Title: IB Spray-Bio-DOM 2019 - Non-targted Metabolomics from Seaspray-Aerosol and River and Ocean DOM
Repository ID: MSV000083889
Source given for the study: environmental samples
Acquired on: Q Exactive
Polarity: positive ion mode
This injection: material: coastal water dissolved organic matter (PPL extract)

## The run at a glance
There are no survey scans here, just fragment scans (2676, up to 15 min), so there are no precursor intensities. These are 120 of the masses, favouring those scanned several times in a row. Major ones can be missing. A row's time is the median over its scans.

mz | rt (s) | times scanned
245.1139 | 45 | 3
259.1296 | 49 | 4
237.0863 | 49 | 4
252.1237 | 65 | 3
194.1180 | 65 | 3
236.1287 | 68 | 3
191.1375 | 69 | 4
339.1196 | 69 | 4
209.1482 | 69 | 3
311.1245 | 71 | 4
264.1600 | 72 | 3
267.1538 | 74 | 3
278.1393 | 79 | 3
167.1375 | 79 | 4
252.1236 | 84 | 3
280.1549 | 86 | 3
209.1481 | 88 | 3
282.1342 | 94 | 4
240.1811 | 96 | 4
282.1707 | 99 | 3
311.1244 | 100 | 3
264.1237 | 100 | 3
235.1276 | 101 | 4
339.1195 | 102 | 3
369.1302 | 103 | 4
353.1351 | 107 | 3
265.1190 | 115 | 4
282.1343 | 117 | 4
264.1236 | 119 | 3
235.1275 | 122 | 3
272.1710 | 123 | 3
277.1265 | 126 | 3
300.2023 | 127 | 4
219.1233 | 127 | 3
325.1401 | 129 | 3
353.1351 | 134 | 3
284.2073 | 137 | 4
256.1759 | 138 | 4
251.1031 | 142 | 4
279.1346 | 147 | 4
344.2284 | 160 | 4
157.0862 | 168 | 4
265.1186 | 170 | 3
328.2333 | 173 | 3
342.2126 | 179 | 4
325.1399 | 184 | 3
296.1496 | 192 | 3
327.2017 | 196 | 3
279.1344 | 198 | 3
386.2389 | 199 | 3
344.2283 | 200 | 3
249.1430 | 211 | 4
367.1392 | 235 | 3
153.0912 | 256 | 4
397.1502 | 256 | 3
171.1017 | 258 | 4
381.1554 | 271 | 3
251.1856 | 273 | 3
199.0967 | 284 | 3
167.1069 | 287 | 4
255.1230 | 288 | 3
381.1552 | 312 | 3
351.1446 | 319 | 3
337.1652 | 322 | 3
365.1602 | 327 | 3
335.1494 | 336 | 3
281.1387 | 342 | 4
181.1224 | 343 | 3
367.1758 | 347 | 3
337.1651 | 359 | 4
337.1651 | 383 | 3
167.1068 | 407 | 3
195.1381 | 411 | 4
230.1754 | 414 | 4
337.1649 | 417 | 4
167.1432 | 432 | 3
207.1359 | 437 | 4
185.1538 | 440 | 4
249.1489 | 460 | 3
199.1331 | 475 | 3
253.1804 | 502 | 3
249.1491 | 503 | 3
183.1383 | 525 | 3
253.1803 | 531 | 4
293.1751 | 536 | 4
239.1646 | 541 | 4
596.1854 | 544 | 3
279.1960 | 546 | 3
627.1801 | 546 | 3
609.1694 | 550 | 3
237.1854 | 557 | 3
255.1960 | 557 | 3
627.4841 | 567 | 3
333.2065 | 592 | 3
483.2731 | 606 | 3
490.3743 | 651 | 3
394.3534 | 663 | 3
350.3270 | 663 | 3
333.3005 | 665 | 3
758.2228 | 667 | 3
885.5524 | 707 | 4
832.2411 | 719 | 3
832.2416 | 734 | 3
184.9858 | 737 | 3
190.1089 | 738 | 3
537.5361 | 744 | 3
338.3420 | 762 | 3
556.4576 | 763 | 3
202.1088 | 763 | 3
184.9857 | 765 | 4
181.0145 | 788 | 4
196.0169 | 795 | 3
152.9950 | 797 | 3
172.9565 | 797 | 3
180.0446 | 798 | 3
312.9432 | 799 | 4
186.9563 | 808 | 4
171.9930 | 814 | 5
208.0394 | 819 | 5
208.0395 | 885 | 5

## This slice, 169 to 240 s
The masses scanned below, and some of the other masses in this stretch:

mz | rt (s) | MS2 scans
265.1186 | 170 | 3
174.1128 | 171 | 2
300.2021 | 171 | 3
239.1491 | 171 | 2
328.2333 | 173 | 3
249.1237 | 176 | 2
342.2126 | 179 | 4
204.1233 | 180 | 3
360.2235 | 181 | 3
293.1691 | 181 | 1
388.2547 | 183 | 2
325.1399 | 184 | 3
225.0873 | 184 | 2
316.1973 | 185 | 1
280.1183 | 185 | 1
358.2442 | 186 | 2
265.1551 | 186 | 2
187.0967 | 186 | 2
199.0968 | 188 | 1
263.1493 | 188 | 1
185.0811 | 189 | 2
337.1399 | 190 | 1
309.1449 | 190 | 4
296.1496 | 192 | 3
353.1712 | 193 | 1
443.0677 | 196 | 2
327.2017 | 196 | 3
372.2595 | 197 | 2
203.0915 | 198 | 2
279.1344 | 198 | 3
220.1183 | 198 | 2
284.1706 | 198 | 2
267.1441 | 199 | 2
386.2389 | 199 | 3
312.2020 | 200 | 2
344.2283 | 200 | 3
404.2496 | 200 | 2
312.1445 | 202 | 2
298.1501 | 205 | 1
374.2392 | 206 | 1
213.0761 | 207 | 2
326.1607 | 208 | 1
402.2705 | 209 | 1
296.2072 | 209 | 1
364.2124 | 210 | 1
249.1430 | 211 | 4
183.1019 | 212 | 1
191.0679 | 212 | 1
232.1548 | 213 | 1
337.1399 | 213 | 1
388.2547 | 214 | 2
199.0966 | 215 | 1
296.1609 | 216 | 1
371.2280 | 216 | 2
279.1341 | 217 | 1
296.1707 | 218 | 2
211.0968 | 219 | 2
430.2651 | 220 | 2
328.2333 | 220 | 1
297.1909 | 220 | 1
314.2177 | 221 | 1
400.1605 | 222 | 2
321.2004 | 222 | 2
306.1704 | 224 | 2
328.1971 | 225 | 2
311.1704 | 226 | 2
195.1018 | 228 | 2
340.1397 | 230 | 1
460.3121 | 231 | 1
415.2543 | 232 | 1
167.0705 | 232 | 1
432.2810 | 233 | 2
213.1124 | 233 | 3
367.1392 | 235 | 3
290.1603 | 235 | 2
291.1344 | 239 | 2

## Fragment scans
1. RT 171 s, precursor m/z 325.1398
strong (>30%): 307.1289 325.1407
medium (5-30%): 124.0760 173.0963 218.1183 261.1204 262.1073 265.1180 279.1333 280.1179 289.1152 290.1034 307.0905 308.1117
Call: Ion formula C15H21N2O6+; adduct and structure open.
Peaks: 124.0760: C7H10NO+; 173.0963: C12H13O+ (loss of C3H8N2O5); 218.1183: C13H16NO2+ (loss of C2H5NO4); 262.1073: C14H16NO4+ (loss of CH5NO2); 265.1180: C13H17N2O4+ (loss of C2H4O2); 280.1179: C14H18NO5+ (loss of CH3NO); 290.1034: C15H16NO5+ (loss of H2O + NH3); 307.1289: C15H19N2O5+ (loss of H2O); 325.1407: C15H21N2O6+ (precursor)

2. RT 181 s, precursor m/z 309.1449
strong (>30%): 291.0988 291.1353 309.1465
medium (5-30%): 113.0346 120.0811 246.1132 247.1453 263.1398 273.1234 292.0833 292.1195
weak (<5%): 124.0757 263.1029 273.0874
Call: Ion formula C15H21N2O5+; adduct and structure open.
Peaks: 113.0346: C4H5N2O2+ (loss of C11H16O3); 120.0811: C8H10N+ (loss of C7H11NO5); 124.0757: C7H10NO+ (loss of C8H11NO4); 246.1132: C14H16NO3+ (loss of CH5NO2); 247.1453: C14H19N2O2+ (loss of CH2O3); 263.1029: C13H15N2O4+ (loss of C2H6O); 263.1398: C14H19N2O3+ (loss of CH2O2); 273.1234: C15H17N2O3+ (loss of 2 H2O); 291.1353: C15H19N2O4+ (loss of H2O); 309.1465: C15H21N2O5+ (precursor)

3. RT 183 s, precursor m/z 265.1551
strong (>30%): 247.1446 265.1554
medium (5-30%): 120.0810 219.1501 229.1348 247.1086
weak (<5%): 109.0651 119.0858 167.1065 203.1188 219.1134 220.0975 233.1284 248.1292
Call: Ion formula C14H21N2O3+; adduct and structure open. Class: Carboxylic acids and derivatives.
Peaks: 120.0810: C8H10N+ (loss of C6H11NO3); 203.1188: C12H15N2O+ (loss of C2H6O2); 219.1134: C12H15N2O2+ (loss of C2H6O); 219.1501: C13H19N2O+ (loss of CH2O2); 229.1348: C14H17N2O+ (loss of 2 H2O); 233.1284: C13H17N2O2+ (loss of CH4O); 247.1446: C14H19N2O2+ (loss of H2O); 265.1554: C14H21N2O3+ (precursor)

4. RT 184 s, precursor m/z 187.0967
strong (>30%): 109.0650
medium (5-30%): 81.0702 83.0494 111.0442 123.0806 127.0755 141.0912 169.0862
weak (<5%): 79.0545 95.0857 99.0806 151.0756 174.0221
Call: Ion formula C9H15O4+; adduct and structure open.
Peaks: 79.0545: C6H7+ (loss of C3H8O4); 81.0702: C6H9+ (loss of C3H6O4); 83.0494: C5H7O+ (loss of C4H8O3); 99.0806: C6H11O+ (loss of C3H4O3); 109.0650: C7H9O+ (loss of C2H6O3); 111.0442: C6H7O2+ (loss of C3H8O2); 127.0755: C7H11O2+ (loss of C2H4O2); 141.0912: C8H13O2+ (loss of CH2O2); 151.0756: C9H11O2+ (loss of 2 H2O); 169.0862: C9H13O3+ (loss of H2O)

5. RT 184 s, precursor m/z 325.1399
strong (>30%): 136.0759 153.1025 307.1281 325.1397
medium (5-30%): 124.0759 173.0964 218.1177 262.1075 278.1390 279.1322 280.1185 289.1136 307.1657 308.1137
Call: Ion formula C15H21N2O6+; adduct and structure open.
Peaks: 124.0759: C7H10NO+; 136.0759: C8H10NO+ (loss of C7H11NO5); 153.1025: C8H13N2O+ (loss of C7H8O5); 173.0964: C12H13O+ (loss of C3H8N2O5); 218.1177: C13H16NO2+ (loss of C2H5NO4); 262.1075: C14H16NO4+ (loss of CH5NO2); 280.1185: C14H18NO5+ (loss of CH3NO); 308.1137: C15H18NO6+ (loss of NH3); 325.1397: C15H21N2O6+ (precursor)

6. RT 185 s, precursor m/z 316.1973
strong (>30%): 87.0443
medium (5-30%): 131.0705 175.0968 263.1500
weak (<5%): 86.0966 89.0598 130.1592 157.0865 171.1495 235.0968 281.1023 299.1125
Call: Best ion formula, uncertain: C12H30NO8+.
Peaks: 87.0443: C4H7O2+; 131.0705: C6H11O3+; 263.1500: C12H23O6+ (loss of 2 H2O + NH3)

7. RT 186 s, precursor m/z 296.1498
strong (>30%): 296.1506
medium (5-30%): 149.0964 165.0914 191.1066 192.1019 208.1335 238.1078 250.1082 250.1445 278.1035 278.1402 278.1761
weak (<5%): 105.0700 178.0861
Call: Ion C15H22NO5+, likely [M+H]+ of C15H21NO5; structure open.
Peaks: 105.0700: C8H9+ (loss of C7H13NO5); 149.0964: C10H13O+ (loss of C5H9NO4); 165.0914: C10H13O2+ (loss of C5H9NO3); 178.0861: C10H12NO2+ (loss of C5H10O3); 191.1066: C12H15O2+ (loss of C3H7NO3); 192.1019: C11H14NO2+ (loss of C4H8O3); 208.1335: C12H18NO2+ (loss of C3H4O3); 238.1078: C12H16NO4+ (loss of C3H6O); 250.1082: C13H16NO4+ (loss of C2H6O); 250.1445: C14H20NO3+ (loss of CH2O2); 296.1506: C15H22NO5+ (precursor)

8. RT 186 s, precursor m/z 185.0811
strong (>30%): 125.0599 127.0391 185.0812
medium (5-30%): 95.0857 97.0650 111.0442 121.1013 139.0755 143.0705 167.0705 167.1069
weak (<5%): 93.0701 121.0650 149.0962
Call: Ion C9H13O4+, likely [M+H]+ of C9H12O4; structure open.
Peaks: 93.0701: C7H9+ (loss of C2H4O4); 95.0857: C7H11+ (loss of C2H2O4); 97.0650: C6H9O+ (loss of C3H4O3); 111.0442: C6H7O2+ (loss of C3H6O2); 121.0650: C8H9O+ (loss of CH2O2 + H2O); 125.0599: C7H9O2+ (loss of C2H4O2); 127.0391: C6H7O3+ (loss of C3H6O); 139.0755: C8H11O2+ (loss of CH2O2); 143.0705: C7H11O3+ (loss of C2H2O); 167.0705: C9H11O3+ (loss of H2O); 185.0812: C9H13O4+ (precursor)

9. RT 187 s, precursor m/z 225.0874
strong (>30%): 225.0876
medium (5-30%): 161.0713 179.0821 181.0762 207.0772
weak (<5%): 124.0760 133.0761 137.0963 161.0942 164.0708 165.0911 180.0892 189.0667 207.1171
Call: Ion C10H13N2O4+, likely [M+H]+ of C10H12N2O4; structure open.
Peaks: 124.0760: C7H10NO+ (loss of C3H3NO3); 133.0761: C8H9N2+ (loss of C2H4O4); 137.0963: C9H13O+ (loss of CN2O3); 161.0713: C9H9N2O+ (loss of CH2O2 + H2O); 164.0708: C9H10NO2+ (loss of CH3NO2); 179.0821: C9H11N2O2+ (loss of CH2O2); 180.0892: C9H12N2O2+•; 189.0667: C10H9N2O2+ (loss of 2 H2O); 207.0772: C10H11N2O3+ (loss of H2O); 225.0876: C10H13N2O4+ (precursor)

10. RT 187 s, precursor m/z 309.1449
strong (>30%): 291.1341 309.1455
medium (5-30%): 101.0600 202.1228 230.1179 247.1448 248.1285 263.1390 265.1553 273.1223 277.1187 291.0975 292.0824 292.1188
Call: Ion formula C15H21N2O5+; adduct and structure open.
Peaks: 101.0600: C5H9O2+; 202.1228: C13H16NO+ (loss of C2H5NO4); 230.1179: C14H16NO2+ (loss of CH5NO3); 247.1448: C14H19N2O2+ (loss of CH2O3); 248.1285: C14H18NO3+ (loss of CH3NO2); 263.1390: C14H19N2O3+ (loss of CH2O2); 265.1553: C14H21N2O3+ (loss of CO2); 277.1187: C14H17N2O4+ (loss of CH4O); 291.1341: C15H19N2O4+ (loss of H2O); 292.1188: C15H18NO5+ (loss of NH3); 309.1455: C15H21N2O5+ (precursor)

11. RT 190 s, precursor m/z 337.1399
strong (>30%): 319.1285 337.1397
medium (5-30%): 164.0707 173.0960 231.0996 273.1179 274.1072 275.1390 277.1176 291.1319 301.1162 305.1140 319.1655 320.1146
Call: Ion formula C16H21N2O6+; adduct and structure open.
Peaks: 164.0707: C9H10NO2+ (loss of C7H11NO4); 173.0960: C12H13O+ (loss of C4H8N2O5); 274.1072: C15H16NO4+ (loss of CH5NO2); 275.1390: C15H19N2O3+ (loss of CH2O3); 305.1140: C15H17N2O5+ (loss of CH4O); 319.1285: C16H19N2O5+ (loss of H2O); 337.1397: C16H21N2O6+ (precursor)

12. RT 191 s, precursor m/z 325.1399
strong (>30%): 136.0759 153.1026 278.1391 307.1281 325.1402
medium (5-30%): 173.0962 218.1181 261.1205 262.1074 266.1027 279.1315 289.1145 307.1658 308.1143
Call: Ion formula C15H21N2O6+; adduct and structure open.
Peaks: 136.0759: C8H10NO+ (loss of C7H11NO5); 153.1026: C8H13N2O+ (loss of C7H8O5); 173.0962: C12H13O+ (loss of C3H8N2O5); 218.1181: C13H16NO2+ (loss of C2H5NO4); 262.1074: C14H16NO4+ (loss of CH5NO2); 266.1027: C13H16NO5+ (loss of C2H5NO); 308.1143: C15H18NO6+ (loss of NH3); 325.1402: C15H21N2O6+ (precursor)

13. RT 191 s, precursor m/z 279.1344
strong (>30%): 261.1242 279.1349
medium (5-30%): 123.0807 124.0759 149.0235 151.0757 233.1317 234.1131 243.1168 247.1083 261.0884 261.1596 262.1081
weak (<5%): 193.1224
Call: Ion formula C14H19N2O4+; adduct and structure open.
Peaks: 124.0759: C7H10NO+ (loss of C7H9NO3); 149.0235: C8H5O3+ (loss of C6H14N2O); 151.0757: C9H11O2+ (loss of C5H8N2O2); 193.1224: C12H17O2+ (loss of C2H2N2O2); 234.1131: C13H16NO3+ (loss of CH3NO); 247.1083: C13H15N2O3+ (loss of CH4O); 261.1242: C14H17N2O3+ (loss of H2O); 262.1081: C14H16NO4+ (loss of NH3); 279.1349: C14H19N2O4+ (precursor)

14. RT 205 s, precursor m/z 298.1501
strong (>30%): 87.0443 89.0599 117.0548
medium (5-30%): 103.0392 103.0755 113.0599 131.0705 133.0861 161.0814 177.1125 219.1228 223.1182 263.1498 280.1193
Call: [M+NH4]+ of C11H20O8; best candidate, uncertain: COC(=O)COCCOCCOCCOCC(=O)O. Class: Carboxylic acids and derivatives.
Ranked candidates for C11H20O8 [M+NH4]+: COC(=O)COCCOCCOCCOCC(=O)O: 53%; other: 47%
Peaks: 87.0443: C4H7O2+; 89.0599: C4H9O2+; 103.0392: C4H7O3+ (loss of C7H17NO5); 103.0755: C5H11O2+ (loss of C6H13NO6); 113.0599: C6H9O2+; 117.0548: C5H9O3+ (loss of C6H15NO5); 131.0705: C6H11O3+ (loss of C5H13NO5); 133.0861: C6H13O3+ (loss of C5H11NO5); 161.0814: C7H13O4+ (loss of C4H11NO4); 177.1125: C8H17O4+ (loss of C3H7NO4); 219.1228: C10H19O5+ (loss of CH5NO3); 223.1182: C9H19O6+ (loss of C2H5NO2)

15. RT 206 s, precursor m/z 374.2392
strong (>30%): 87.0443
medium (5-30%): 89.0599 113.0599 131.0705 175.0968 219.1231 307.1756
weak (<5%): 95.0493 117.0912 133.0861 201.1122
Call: Best ion formula, uncertain: C15H36NO9+.
Ranked candidates for C15H32O9 [M+NH4]+: COC(O)COCCOCCOCCOCCOCCOCCO: 41%; other: 59%
Peaks: 87.0443: C4H7O2+; 89.0599: C4H9O2+; 113.0599: C6H9O2+; 131.0705: C6H11O3+; 133.0861: C6H13O3+; 175.0968: C8H15O4+; 307.1756: C14H27O7+

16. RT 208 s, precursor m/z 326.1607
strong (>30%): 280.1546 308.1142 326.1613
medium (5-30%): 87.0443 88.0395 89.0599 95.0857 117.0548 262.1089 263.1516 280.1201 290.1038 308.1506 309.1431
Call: Ion C16H24NO6+, likely [M+H]+ of C16H23NO6; structure open.
Peaks: 87.0443: C4H7O2+; 88.0395: C3H6NO2+; 89.0599: C4H9O2+; 95.0857: C7H11+; 117.0548: C5H9O3+; 263.1516: C15H21NO3+•; 280.1546: C15H22NO4+ (loss of CH2O2); 308.1506: C16H22NO5+ (loss of H2O); 326.1613: C16H24NO6+ (precursor)

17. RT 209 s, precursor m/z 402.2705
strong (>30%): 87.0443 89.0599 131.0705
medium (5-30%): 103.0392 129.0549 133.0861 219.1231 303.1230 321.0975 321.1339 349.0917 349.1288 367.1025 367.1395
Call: [M+NH4]+ of C17H36O9; best candidate, uncertain: COCCOCCOCCOCCOCCOCCOCCOCCO. This scan alone may not settle the call.
Ranked candidates for C17H36O9 [M+NH4]+: COCCOCCOCCOCCOCCOCCOCCOCCO: 51%; other: 49%
Peaks: 87.0443: C4H7O2+; 89.0599: C4H9O2+; 103.0392: C4H7O3+; 129.0549: C6H9O3+; 131.0705: C6H11O3+; 133.0861: C6H13O3+; 219.1231: C10H19O5+

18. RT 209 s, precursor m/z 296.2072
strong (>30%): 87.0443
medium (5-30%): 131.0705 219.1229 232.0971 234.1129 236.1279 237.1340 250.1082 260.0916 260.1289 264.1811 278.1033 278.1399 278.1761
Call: Best ion formula, uncertain: C13H30NO6+.
Peaks: 87.0443: C4H7O2+; 131.0705: C6H11O3+; 219.1229: C10H19O5+; 237.1340: C10H21O6+ (loss of C3H9N); 264.1811: C12H26NO5+ (loss of CH4O)

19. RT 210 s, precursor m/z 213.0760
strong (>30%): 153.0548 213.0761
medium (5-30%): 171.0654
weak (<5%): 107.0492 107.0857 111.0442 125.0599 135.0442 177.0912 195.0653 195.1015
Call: Ion C10H13O5+, likely [M+H]+ of C10H12O5; structure open.
Ranked candidates for C10H12O5 [M+H]+: Asperlin, CC(=O)OC1C=CC(=O)OC1C1OC1C: 36%; (5-oxo-4,10-dioxatricyclo[5.2.1.02,6]decan-8-yl) acetate, CC(=O)OC1CC2OC1C1C(=O)OCC21: 4%; CC(=O)OC1CC2OC(=O)CC2C1C=O: 3%; other: 57%
Peaks: 111.0442: C6H7O2+ (loss of C4H6O3); 125.0599: C7H9O2+ (loss of C3H4O3); 135.0442: C8H7O2+ (loss of C2H6O3); 153.0548: C8H9O3+ (loss of C2H4O2); 171.0654: C8H11O4+ (loss of C2H2O); 213.0761: C10H13O5+ (precursor)

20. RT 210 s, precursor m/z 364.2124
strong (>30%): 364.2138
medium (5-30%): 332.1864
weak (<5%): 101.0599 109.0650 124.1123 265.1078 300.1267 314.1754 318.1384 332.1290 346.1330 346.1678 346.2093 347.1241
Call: Ion C20H30NO5+, likely [M+H]+ of C20H29NO5; structure open.
Peaks: 101.0599: C5H9O2+; 124.1123: C8H14N+; 314.1754: C19H24NO3+; 332.1864: C19H26NO4+ (loss of CH4O); 364.2138: C20H30NO5+ (precursor)

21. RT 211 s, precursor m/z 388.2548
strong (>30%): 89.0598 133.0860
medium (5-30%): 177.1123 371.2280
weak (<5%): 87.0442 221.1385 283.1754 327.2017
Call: [M+NH4]+ of C16H34O9; best candidate, uncertain: Octaethylene glycol, OCCOCCOCCOCCOCCOCCOCCOCCO. Class: Organooxygen compounds.
Ranked candidates for C16H34O9 [M+NH4]+: Octaethylene glycol, OCCOCCOCCOCCOCCOCCOCCOCCO: 59%; other: 41%
Peaks: 87.0442: C4H7O2+; 89.0598: C4H9O2+; 133.0860: C6H13O3+; 177.1123: C8H17O4+; 371.2280: C16H35O9+ (loss of NH3)

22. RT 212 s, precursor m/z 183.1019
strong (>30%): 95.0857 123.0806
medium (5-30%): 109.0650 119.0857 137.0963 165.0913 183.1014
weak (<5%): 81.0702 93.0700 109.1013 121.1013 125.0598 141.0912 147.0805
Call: Level 3: related to the [M+H]+ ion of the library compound, COc1ccc(OC)c(CCN)c1, with +O -HN (+0.9840 Da). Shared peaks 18, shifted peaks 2. That gives C10H14O3 ([M+H]+). The scaffold is a hypothesis.
Peaks: 81.0702: C6H9+ (loss of C4H6O3); 93.0700: C7H9+ (loss of C3H6O3); 95.0857: C7H11+ (loss of C3H4O3); 109.0650: C7H9O+ (loss of C3H6O2); 109.1013: C8H13+ (loss of C2H2O3); 119.0857: C9H11+ (loss of CH2O2 + H2O); 125.0598: C7H9O2+ (loss of C3H6O); 137.0963: C9H13O+ (loss of CH2O2); 141.0912: C8H13O2+ (loss of C2H2O); 147.0805: C10H11O+ (loss of 2 H2O); 165.0913: C10H13O2+ (loss of H2O); 183.1014: C10H15O3+ (precursor)

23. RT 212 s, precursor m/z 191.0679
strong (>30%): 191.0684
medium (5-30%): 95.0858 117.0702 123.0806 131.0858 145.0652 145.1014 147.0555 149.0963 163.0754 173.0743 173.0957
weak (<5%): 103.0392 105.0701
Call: Ion formula C9H12NaO3+; adduct and structure open. Another ion of the same compound would help confirm this.

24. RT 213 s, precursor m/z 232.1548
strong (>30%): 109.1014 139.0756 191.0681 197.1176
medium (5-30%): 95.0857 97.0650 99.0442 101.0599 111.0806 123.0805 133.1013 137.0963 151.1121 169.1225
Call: Ion C11H22NO4+, likely [M+NH4]+ of C11H18O4; structure open.
Peaks: 95.0857: C7H11+ (loss of C4H11NO4); 97.0650: C6H9O+ (loss of C5H13NO3); 99.0442: C5H7O2+ (loss of C6H15NO2); 101.0599: C5H9O2+ (loss of C6H13NO2); 109.1014: C8H13+ (loss of C3H9NO4); 111.0806: C7H11O+ (loss of C4H11NO3); 133.1013: C10H13+; 137.0963: C9H13O+; 139.0756: C8H11O2+; 151.1121: C10H15O+; 169.1225: C10H17O2+ (loss of CH5NO2); 197.1176: C11H17O3+ (loss of H2O + NH3)

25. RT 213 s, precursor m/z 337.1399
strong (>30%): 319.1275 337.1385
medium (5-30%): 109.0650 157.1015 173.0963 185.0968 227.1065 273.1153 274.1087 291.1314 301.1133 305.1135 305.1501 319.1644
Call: Ion formula C16H21N2O6+; adduct and structure open.
Peaks: 109.0650: C7H9O+; 157.1015: C12H13+ (loss of C4H8N2O6); 173.0963: C12H13O+ (loss of C4H8N2O5); 185.0968: C13H13O+ (loss of C3H8N2O5); 227.1065: C15H15O2+ (loss of CH6N2O4); 274.1087: C15H16NO4+ (loss of CH5NO2); 305.1135: C15H17N2O5+ (loss of CH4O); 337.1385: C16H21N2O6+ (precursor)

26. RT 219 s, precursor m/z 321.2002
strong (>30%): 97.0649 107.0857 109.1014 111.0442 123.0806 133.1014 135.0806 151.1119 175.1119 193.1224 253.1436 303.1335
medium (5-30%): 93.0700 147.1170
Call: Fragments with one fitting formula: 151.1119 C10H15O+, 147.1170 C11H15+, 135.0806 C9H11O+, 133.1014 C10H13+, 111.0442 C6H7O2+, 109.1014 C8H13+, 107.0857 C8H11+, 97.0649 C6H9O+, 93.0700 C7H9+.

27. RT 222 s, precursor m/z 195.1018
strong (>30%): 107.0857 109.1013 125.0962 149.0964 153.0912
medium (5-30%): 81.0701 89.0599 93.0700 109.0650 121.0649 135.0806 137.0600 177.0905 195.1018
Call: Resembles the [M+H-H2O]+ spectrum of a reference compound (CC1(C)C2CCC1(C(=O)O)C(=O)C2, m/z 165.0910); the precursor differs by +CH2O. (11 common, 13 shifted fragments) Ion formula C11H15O3+. The formula is firmer than the structure.
Peaks: 81.0701: C6H9+ (loss of C5H6O3); 93.0700: C7H9+ (loss of C4H6O3); 107.0857: C8H11+ (loss of C3H4O3); 109.0650: C7H9O+ (loss of C4H6O2); 109.1013: C8H13+ (loss of C3H2O3); 121.0649: C8H9O+ (loss of C3H6O2); 125.0962: C8H13O+ (loss of C3H2O2); 135.0806: C9H11O+ (loss of C2H4O2); 137.0600: C8H9O2+ (loss of C3H6O); 149.0964: C10H13O+ (loss of CH2O2); 153.0912: C9H13O2+ (loss of C2H2O); 177.0905: C11H13O2+ (loss of H2O); 195.1018: C11H15O3+ (precursor)

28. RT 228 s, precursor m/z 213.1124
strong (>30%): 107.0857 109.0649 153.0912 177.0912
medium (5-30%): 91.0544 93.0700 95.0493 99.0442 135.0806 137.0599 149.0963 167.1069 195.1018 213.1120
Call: Ion formula C11H17O4+; adduct and structure open.
Peaks: 91.0544: C7H7+ (loss of C4H10O4); 93.0700: C7H9+ (loss of C4H8O4); 95.0493: C6H7O+ (loss of C5H10O3); 99.0442: C5H7O2+ (loss of C6H10O2); 107.0857: C8H11+ (loss of C3H6O4); 109.0649: C7H9O+ (loss of C4H8O3); 135.0806: C9H11O+ (loss of C2H6O3); 137.0599: C8H9O2+ (loss of C3H8O2); 149.0963: C10H13O+ (loss of CH2O2 + H2O); 153.0912: C9H13O2+ (loss of C2H4O2); 167.1069: C10H15O2+ (loss of CH2O2); 177.0912: C11H13O2+ (loss of 2 H2O); 195.1018: C11H15O3+ (loss of H2O); 213.1120: C11H17O4+ (precursor)

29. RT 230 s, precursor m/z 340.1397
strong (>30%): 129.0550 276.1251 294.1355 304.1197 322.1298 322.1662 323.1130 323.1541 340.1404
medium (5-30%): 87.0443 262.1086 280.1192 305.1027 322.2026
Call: Ion formula C16H22NO7+; adduct and structure open.
Peaks: 87.0443: C4H7O2+; 129.0550: C6H9O3+; 262.1086: C14H16NO4+ (loss of C2H6O3); 280.1192: C14H18NO5+ (loss of C2H4O2); 305.1027: C16H17O6+ (loss of H2O + NH3); 322.1298: C16H20NO6+ (loss of H2O); 323.1130: C16H19O7+ (loss of NH3); 340.1404: C16H22NO7+ (precursor)

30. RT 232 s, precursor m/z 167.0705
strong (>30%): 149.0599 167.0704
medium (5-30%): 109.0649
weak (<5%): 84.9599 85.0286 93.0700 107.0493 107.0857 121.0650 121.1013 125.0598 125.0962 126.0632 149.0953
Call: Ion C9H11O3+, likely [M+H]+ of C9H10O3; structure open.
Peaks: 109.0649: C7H9O+ (loss of C2H2O2); 125.0598: C7H9O2+ (loss of C2H2O); 149.0599: C9H9O2+ (loss of H2O); 167.0704: C9H11O3+ (precursor)

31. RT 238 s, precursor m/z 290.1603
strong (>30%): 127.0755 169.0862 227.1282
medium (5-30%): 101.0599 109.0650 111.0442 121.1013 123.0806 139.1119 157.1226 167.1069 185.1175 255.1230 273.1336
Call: Ion formula C13H24NO6+; adduct and structure open.
Peaks: 101.0599: C5H9O2+ (loss of C8H15NO4); 109.0650: C7H9O+ (loss of C6H15NO5); 111.0442: C6H7O2+ (loss of C7H17NO4); 127.0755: C7H11O2+ (loss of C6H13NO4); 139.1119: C9H15O+ (loss of C4H9NO5); 157.1226: C9H17O2+ (loss of C4H7NO4); 167.1069: C10H15O2+ (loss of C3H9NO4); 169.0862: C9H13O3+ (loss of C4H11NO3); 185.1175: C10H17O3+ (loss of C3H7NO3); 227.1282: C12H19O4+ (loss of CH5NO2); 255.1230: C13H19O5+ (loss of H2O + NH3); 273.1336: C13H21O6+ (loss of NH3)

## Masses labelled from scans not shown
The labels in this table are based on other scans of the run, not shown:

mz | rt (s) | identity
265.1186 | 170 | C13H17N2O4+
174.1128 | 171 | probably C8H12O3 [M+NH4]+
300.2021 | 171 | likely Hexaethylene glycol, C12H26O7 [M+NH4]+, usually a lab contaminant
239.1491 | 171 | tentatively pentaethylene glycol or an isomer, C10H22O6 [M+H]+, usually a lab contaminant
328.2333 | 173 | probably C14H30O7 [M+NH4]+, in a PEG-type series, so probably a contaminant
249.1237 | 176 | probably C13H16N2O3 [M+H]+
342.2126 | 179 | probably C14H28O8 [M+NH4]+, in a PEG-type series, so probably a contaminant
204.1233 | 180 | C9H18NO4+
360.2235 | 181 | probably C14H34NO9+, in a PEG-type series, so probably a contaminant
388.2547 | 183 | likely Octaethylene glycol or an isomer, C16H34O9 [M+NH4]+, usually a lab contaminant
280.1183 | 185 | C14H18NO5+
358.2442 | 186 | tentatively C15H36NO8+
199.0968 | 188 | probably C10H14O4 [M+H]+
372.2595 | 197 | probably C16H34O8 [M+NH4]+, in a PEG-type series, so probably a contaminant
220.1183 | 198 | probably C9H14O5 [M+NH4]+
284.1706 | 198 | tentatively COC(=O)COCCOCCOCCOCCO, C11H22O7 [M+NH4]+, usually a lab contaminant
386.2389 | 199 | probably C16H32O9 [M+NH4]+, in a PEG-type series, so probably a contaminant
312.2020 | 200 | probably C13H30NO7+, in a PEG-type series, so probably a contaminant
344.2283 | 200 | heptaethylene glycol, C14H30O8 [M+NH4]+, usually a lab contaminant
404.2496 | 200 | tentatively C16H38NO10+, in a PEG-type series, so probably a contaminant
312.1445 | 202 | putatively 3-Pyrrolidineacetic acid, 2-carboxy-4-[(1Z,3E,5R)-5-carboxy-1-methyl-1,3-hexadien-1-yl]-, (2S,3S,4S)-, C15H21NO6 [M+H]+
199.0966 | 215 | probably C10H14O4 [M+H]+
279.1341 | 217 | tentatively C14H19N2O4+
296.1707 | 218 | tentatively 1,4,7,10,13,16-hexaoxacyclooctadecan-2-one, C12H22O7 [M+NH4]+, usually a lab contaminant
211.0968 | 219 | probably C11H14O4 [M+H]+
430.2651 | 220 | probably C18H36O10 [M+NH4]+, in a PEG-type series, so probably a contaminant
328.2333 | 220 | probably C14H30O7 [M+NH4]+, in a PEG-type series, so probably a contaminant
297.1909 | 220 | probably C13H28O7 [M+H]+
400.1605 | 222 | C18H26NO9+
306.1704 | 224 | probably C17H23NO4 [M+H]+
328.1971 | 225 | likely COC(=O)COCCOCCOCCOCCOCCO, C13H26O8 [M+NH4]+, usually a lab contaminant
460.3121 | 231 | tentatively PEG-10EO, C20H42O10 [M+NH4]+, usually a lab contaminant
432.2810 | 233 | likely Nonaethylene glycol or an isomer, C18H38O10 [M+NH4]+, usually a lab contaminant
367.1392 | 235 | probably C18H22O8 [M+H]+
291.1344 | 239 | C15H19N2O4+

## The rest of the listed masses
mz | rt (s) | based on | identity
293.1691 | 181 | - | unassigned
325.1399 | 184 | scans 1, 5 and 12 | C15H21N2O6+
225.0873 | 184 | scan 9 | probably C10H12N2O4 [M+H]+
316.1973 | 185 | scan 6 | tentatively C12H30NO8+, in a PEG-type series, so probably a contaminant
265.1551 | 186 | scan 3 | C14H21N2O3+
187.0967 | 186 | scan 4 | C9H15O4+
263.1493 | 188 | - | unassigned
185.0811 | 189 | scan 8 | probably C9H12O4 [M+H]+
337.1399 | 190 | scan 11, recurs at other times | C16H21N2O6+ (perhaps background, or a peak's tail)
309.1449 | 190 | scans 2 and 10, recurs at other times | C15H21N2O5+ (perhaps background, or a peak's tail)
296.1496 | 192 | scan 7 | probably C15H21NO5 [M+H]+
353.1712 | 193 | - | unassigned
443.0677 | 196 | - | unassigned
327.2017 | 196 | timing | probably [M+H]+ of the molecule that gives 344.2283 (heptaethylene glycol), usually a lab contaminant
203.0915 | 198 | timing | probably [M+H]+ of the molecule that gives 220.1183 (C9H14O5)
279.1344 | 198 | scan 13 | C14H19N2O4+
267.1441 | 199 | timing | probably [M+H]+ of the molecule that gives 284.1706 (tentatively COC(=O)COCCOCCOCCOCCO), usually a lab contaminant
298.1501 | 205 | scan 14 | tentatively COC(=O)COCCOCCOCCOCC(=O)O, C11H20O8 [M+NH4]+, usually a lab contaminant
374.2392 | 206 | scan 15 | tentatively C15H36NO9+
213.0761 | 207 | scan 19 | probably C10H12O5 [M+H]+
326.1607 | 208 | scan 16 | probably C16H23NO6 [M+H]+
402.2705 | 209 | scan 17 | tentatively COCCOCCOCCOCCOCCOCCOCCOCCO, C17H36O9 [M+NH4]+, usually a lab contaminant
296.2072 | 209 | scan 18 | tentatively C13H30NO6+
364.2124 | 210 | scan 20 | probably C20H29NO5 [M+H]+
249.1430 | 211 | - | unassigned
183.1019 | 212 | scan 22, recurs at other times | probably C10H14O3 [M+H]+ (perhaps background, or a peak's tail)
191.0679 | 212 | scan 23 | probably C9H12NaO3+
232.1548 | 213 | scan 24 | probably C11H18O4 [M+NH4]+
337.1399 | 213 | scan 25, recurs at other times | C16H21N2O6+ (perhaps background, or a peak's tail)
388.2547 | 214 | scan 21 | tentatively Octaethylene glycol, C16H34O9 [M+NH4]+, usually a lab contaminant
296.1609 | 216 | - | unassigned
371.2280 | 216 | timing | probably [M+H]+ of the molecule that gives 388.2547 (tentatively Octaethylene glycol), usually a lab contaminant
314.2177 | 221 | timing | probably [M+NH4]+ of the molecule that gives 297.1909 (C13H28O7)
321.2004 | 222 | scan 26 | unassigned
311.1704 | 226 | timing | probably [M+H]+ of the molecule that gives 328.1971 (likely COC(=O)COCCOCCOCCOCCOCCO), usually a lab contaminant
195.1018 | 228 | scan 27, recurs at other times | C11H15O3+ (perhaps background, or a peak's tail)
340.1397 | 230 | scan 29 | C16H22NO7+
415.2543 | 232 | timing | probably [M+H]+ of the molecule that gives 432.2810 (likely Nonaethylene glycol or an isomer), usually a lab contaminant
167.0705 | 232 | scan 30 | probably C9H10O3 [M+H]+
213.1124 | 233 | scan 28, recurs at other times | C11H17O4+ (perhaps background, or a peak's tail)
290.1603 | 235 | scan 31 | C13H24NO6+

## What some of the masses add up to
- At 198 s, 2 masses probably come from one molecule, C9H14O5: 220.1183 [M+NH4]+ and 203.0915 [M+H]+.
- At 198 s, 2 masses probably come from one molecule, tentatively COC(=O)COCCOCCOCCOCCO (C11H22O7), usually a lab contaminant: 284.1706 [M+NH4]+ and 267.1441 [M+H]+.
- At 200 s, 2 masses probably come from one molecule, heptaethylene glycol (C14H30O8), usually a lab contaminant: 344.2283 [M+NH4]+ and 327.2017 [M+H]+.
- At 214 s, 2 masses probably come from one molecule, tentatively Octaethylene glycol (C16H34O9), usually a lab contaminant: 388.2547 [M+NH4]+ and 371.2280 [M+H]+.
- At 220 s, 2 masses probably come from one molecule, C13H28O7: 297.1909 [M+H]+ and 314.2177 [M+NH4]+.
- At 225 s, 2 masses probably come from one molecule, likely COC(=O)COCCOCCOCCOCCOCCO (C13H26O8), usually a lab contaminant: 328.1971 [M+NH4]+ and 311.1704 [M+H]+.
- At 233 s, 2 masses probably come from one molecule, likely Nonaethylene glycol or an isomer (C18H38O10), usually a lab contaminant: 432.2810 [M+NH4]+ and 415.2543 [M+H]+.